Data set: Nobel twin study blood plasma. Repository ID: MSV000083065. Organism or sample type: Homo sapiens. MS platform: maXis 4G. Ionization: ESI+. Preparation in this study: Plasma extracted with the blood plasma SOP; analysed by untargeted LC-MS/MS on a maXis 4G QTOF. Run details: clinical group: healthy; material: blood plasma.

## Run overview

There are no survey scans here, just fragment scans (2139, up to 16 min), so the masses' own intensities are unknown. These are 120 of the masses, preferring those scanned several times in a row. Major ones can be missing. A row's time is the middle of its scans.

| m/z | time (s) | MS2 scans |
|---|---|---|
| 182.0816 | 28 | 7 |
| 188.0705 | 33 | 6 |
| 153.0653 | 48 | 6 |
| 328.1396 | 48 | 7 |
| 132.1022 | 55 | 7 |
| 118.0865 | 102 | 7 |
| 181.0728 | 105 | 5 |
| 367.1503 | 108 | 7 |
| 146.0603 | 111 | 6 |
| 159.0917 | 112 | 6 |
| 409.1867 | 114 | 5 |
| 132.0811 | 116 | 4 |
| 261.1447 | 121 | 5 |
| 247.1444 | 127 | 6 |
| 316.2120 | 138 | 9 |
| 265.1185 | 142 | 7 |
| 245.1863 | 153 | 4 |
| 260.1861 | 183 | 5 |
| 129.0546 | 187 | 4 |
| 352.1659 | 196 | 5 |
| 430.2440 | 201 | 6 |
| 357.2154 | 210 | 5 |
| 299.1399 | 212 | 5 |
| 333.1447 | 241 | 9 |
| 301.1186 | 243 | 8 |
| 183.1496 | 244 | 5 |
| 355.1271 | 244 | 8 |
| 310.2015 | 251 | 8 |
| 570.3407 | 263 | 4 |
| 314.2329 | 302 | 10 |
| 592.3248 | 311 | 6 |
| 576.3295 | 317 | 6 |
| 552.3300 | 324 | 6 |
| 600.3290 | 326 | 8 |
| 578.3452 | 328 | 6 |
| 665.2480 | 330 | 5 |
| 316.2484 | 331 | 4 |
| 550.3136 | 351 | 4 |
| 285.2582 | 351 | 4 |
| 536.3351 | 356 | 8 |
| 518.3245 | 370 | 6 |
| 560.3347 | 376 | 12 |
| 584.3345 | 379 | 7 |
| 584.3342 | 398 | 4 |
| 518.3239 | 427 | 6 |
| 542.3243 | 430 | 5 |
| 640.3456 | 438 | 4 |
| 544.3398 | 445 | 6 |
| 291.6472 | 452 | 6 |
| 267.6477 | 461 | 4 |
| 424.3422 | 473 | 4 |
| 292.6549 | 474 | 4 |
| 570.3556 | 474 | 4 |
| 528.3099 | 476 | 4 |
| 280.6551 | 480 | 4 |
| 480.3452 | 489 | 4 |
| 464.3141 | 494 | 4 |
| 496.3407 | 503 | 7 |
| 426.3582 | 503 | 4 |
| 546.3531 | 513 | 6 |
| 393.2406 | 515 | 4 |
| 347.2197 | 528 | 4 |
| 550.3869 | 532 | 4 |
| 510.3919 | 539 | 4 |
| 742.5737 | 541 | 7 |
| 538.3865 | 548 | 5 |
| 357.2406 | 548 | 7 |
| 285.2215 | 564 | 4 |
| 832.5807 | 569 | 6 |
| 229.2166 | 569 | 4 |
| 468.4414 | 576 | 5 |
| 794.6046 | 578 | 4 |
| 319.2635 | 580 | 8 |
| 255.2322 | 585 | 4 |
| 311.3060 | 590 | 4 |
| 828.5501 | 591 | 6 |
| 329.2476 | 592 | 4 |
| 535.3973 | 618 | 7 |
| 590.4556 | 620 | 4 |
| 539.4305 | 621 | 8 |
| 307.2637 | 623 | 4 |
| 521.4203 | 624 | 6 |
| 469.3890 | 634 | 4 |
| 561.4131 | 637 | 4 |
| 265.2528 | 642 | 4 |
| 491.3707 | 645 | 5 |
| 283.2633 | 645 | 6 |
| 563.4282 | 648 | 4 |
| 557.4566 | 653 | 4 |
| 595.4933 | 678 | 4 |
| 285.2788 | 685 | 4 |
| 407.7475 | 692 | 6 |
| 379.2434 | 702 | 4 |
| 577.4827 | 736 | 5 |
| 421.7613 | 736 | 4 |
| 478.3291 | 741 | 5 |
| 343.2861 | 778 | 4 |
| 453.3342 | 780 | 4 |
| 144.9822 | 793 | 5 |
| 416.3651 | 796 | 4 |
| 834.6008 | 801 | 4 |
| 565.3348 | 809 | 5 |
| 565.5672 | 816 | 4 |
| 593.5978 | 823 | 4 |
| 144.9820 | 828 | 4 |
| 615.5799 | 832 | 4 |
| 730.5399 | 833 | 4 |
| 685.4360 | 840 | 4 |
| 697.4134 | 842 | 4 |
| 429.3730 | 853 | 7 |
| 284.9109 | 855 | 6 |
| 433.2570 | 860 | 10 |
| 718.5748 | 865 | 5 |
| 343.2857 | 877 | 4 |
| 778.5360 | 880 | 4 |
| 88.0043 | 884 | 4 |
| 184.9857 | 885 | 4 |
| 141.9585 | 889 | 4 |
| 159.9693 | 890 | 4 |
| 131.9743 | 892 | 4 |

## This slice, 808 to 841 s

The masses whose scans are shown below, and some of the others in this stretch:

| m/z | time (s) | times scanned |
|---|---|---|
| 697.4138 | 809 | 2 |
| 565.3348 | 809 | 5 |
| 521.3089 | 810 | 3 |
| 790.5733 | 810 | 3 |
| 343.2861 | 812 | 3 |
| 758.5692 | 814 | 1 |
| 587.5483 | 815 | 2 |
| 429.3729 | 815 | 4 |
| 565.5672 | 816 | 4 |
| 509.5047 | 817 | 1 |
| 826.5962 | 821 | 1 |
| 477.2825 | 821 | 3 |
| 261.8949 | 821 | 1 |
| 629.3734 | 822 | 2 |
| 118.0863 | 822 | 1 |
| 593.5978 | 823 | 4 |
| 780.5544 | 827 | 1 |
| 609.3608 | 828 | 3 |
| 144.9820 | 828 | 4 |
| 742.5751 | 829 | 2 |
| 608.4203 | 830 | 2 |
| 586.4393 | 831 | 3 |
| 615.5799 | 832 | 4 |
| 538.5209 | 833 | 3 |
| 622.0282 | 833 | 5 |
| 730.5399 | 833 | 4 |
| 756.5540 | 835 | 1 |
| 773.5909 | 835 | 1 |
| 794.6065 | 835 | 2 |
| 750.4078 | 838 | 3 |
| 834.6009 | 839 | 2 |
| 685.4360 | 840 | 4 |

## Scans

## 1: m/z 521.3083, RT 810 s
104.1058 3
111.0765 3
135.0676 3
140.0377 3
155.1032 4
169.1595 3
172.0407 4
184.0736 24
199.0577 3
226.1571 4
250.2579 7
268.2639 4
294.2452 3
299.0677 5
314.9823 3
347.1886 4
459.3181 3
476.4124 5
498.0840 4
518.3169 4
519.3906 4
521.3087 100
Likely siloxane background ion. A better scan would help confirm this.

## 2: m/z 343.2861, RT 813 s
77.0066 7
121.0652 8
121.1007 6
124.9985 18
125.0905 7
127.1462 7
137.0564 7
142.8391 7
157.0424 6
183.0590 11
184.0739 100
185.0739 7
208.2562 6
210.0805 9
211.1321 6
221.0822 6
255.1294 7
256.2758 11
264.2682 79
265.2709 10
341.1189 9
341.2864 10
Low-mass fragments fit 121.1007 C9H13+, 121.0652 C8H9O+. Tentative formulas, best first: C21H35N4+ 0.08. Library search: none.

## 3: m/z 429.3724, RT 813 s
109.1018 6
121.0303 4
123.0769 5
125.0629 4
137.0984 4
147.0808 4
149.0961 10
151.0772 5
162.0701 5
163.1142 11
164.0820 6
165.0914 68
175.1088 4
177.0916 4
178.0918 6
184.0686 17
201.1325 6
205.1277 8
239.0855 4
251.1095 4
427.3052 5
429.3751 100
Composition C29H49O2+; not identified further.
Fragment ions:
  429.3751 C29H49O2+ precursor
  177.0916 C11H13O2+
  165.0914 C10H13O2+
  149.0961 C10H13O+
  147.0808 C10H11O+
  109.1018 C8H13+

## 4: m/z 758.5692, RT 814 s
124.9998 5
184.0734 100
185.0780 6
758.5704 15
Lipid: PC 34:2 (C42H80NO8P, [M+H]+). Sum composition; the individual chains are not resolved.
Fragment ions:
  758.5704 C42H81NO8P+ precursor
  124.9998 C2H6O4P+

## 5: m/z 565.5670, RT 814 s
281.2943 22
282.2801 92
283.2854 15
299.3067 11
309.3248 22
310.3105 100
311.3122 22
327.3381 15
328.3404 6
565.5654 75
[M+H]+ of C36H72N2O2; probably N-[2-(hexadecanoylamino)ethyl]octadecanamide, CCCCCCCCCCCCCCCCCC(=O)NCCNC(=O)CCCCCCCCCCCCCCC or a near isomer. Class: Fatty Acyls.
Fragment ions:
  565.5654 C36H73N2O2+ precursor
  327.3381 C20H43N2O+
  310.3105 C20H40NO+
  299.3067 C18H39N2O+
  282.2801 C18H36NO+
  281.2943 C18H37N2+

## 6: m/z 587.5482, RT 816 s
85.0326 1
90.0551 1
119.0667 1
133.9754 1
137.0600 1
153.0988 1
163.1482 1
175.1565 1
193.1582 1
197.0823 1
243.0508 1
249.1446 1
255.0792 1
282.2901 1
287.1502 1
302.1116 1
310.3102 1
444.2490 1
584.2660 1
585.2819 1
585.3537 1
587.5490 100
Comes out with scan 5, and the two masses fit one molecule, C36H72N2O2, as [M+H]+ there and [M+Na]+ here. That would make the ion C36H72N2NaO2+.

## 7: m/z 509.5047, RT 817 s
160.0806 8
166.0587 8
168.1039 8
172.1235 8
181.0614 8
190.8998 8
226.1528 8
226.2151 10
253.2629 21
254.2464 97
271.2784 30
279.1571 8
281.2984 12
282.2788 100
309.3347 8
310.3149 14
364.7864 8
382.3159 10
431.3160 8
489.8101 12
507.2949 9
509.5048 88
Ion formula probably C32H65N2O2+.

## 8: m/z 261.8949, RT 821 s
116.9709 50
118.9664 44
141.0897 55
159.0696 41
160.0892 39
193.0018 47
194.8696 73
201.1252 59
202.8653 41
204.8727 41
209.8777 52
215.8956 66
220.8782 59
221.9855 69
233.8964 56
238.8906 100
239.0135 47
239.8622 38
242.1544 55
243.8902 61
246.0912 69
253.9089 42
Likely inorganic or metal-containing ion.

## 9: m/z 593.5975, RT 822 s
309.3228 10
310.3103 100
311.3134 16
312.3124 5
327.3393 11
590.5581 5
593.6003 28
[M+H]+ of C38H76N2O2; a weak lead is CCCCCCCCCCCCCCCCCC(=O)NCCNC(=O)CCCCCCCCCCCCCCCCC or something close to it. A better scan would help confirm this.
Fragment ions:
  593.6003 C38H77N2O2+ precursor
  310.3103 C20H40NO+

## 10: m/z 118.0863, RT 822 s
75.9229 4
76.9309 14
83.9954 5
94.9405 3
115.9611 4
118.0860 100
Ion formula probably C5H12NO2+. A better scan would help confirm this.

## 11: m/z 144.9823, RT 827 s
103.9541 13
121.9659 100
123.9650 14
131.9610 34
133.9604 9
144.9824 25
Likely inorganic or metal-containing ion.

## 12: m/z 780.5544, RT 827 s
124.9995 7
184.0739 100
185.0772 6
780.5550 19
Likely formula C44H78NO8P ([M+H]+, ion C44H79NO8P+). Class: Glycerophospholipids.
Fragment ions:
  780.5550 C44H79NO8P+ precursor
  124.9995 C2H6O4P+

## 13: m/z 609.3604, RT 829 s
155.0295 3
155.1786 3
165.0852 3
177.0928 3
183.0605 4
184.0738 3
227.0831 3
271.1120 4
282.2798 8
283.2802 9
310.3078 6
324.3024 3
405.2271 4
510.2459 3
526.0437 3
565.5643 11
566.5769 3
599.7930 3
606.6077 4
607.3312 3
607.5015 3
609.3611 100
No confident formula. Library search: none.

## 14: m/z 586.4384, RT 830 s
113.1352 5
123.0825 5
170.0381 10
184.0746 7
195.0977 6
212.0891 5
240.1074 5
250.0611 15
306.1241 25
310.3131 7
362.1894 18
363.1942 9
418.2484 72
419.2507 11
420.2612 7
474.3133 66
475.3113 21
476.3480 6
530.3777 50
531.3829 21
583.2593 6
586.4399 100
Likely formula C36H60NO3P ([M+H]+, ion C36H61NO3P+). Class: Benzene and substituted derivatives. A better scan would help confirm this.
Fragment ions:
  586.4399 C36H61NO3P+ precursor
  530.3777 C32H53NO3P+ loss of C4H8
  474.3133 C28H45NO3P+
  362.1894 C20H29NO3P+
  306.1241 C16H21NO3P+

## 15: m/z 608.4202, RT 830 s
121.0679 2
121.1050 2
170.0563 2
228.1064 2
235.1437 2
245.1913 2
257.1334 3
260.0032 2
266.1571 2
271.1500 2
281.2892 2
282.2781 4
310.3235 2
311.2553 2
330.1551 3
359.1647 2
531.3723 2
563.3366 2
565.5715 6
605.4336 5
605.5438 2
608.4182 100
Elutes with scan 14, and together they fit one molecule, C36H60NO3P, as [M+H]+ there and [M+Na]+ here. That would make the ion C36H60NNaO3P+.

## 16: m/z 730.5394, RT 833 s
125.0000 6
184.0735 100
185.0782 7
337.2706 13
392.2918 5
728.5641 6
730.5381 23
PC 32:2, C40H76NO8P, [M+H]+; phosphatidylcholine by its class-specific fragments. Only the total of carbons and double bonds is known.
Fragment ions:
  730.5381 C40H77NO8P+ precursor
  392.2918 C20H43NO4P+
  125.0000 C2H6O4P+

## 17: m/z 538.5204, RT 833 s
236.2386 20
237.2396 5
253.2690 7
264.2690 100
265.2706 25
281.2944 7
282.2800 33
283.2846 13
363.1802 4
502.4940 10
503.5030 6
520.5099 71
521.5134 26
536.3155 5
Fragments are those of a ceramide. Mass fits Cer 18:1;O2/16:0, C34H67NO3, as [M+H]+. Double-bond positions are not determined.
Fragment ions:
  520.5099 C34H66NO2+ loss of H2O
  282.2800 C18H36NO+
  264.2690 C18H34N+

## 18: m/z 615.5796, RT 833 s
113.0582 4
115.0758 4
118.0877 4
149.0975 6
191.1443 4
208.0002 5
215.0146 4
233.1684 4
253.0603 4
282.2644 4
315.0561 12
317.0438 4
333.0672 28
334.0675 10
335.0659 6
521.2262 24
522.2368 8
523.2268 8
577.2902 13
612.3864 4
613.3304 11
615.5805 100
Composition C38H76N2NaO2+; not identified further. Another ion of the same compound would help confirm this.

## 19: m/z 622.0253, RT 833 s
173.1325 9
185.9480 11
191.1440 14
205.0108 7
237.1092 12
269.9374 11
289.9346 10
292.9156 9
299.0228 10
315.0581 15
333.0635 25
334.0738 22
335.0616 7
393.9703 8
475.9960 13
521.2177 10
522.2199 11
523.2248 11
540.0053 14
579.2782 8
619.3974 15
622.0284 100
Low-mass fragments fit 173.1325 C13H17+. No confident formula. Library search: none.

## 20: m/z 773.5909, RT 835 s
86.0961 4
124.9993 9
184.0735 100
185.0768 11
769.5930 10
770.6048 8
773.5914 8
Ion formula probably C43H83NO8P+.

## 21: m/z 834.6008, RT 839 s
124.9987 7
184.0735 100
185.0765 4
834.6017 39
Level 3: PC 40:6 | C48H84NO8P | [M+H]+.

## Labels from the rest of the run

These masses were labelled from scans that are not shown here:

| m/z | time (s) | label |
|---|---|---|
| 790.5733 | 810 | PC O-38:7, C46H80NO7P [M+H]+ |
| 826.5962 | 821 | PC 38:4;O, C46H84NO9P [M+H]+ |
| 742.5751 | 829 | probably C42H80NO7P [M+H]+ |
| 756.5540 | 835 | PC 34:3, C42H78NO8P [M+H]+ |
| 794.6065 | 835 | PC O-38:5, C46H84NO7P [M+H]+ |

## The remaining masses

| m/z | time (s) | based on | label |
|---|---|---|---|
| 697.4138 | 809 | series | likely a PEG-type polymer or detergent, in a series with steps of C2H4O |
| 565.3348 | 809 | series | likely a PEG-type polymer or detergent, in a series with steps of C2H4O |
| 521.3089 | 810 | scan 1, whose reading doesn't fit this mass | likely a PEG-type polymer or detergent, in a series with steps of C2H4O |
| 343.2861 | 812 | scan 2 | unknown |
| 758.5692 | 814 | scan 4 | PC 34:2, C42H80NO8P [M+H]+ |
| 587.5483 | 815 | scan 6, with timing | probably [M+Na]+ of the molecule that gives 565.5672 (likely N-[2-(hexadecanoylamino)ethyl]octadecanamide or an isomer), usually a lab contaminant |
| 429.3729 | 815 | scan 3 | C29H49O2+ |
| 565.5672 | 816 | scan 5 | likely N-[2-(hexadecanoylamino)ethyl]octadecanamide or an isomer, C36H72N2O2 [M+H]+, usually a lab contaminant |
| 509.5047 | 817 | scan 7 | tentatively C32H65N2O2+ |
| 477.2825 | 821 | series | likely a PEG-type polymer or detergent, in a series with steps of C2H4O |
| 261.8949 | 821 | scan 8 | probably an inorganic or metal-containing ion |
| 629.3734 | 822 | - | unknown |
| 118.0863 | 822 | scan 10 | tentatively C5H12NO2+ |
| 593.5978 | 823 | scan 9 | tentatively CCCCCCCCCCCCCCCCCC(=O)NCCNC(=O)CCCCCCCCCCCCCCCCC or an isomer, C38H76N2O2 [M+H]+, usually a lab contaminant |
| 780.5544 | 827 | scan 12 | probably C44H78NO8P [M+H]+ |
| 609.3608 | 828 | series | likely a PEG-type polymer or detergent, in a series with steps of C2H4O |
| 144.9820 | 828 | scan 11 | probably an inorganic or metal-containing ion |
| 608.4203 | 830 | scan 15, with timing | probably [M+Na]+ of the molecule that gives 586.4393 (C36H60NO3P) |
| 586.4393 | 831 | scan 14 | probably C36H60NO3P [M+H]+ |
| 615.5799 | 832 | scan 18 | probably C38H76N2NaO2+ |
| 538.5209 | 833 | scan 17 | Cer 18:1;O2/16:0, C34H67NO3 [M+H]+ |
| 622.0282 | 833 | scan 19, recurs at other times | unknown (perhaps background, or a peak's tail) |
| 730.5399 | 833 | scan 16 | PC 32:2, C40H76NO8P [M+H]+ |
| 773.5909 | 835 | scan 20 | perhaps an isotope peak of C43H83NO8P+ |
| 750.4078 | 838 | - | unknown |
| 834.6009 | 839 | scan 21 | PC 40:6, C48H84NO8P [M+H]+ |
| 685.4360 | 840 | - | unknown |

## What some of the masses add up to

- At 816 s, 2 masses probably come from one molecule, likely N-[2-(hexadecanoylamino)ethyl]octadecanamide or an isomer (C36H72N2O2), usually a lab contaminant: 565.5672 [M+H]+ and 587.5483 [M+Na]+.
- At 831 s, 2 masses probably come from one molecule, C36H60NO3P: 586.4393 [M+H]+ and 608.4203 [M+Na]+.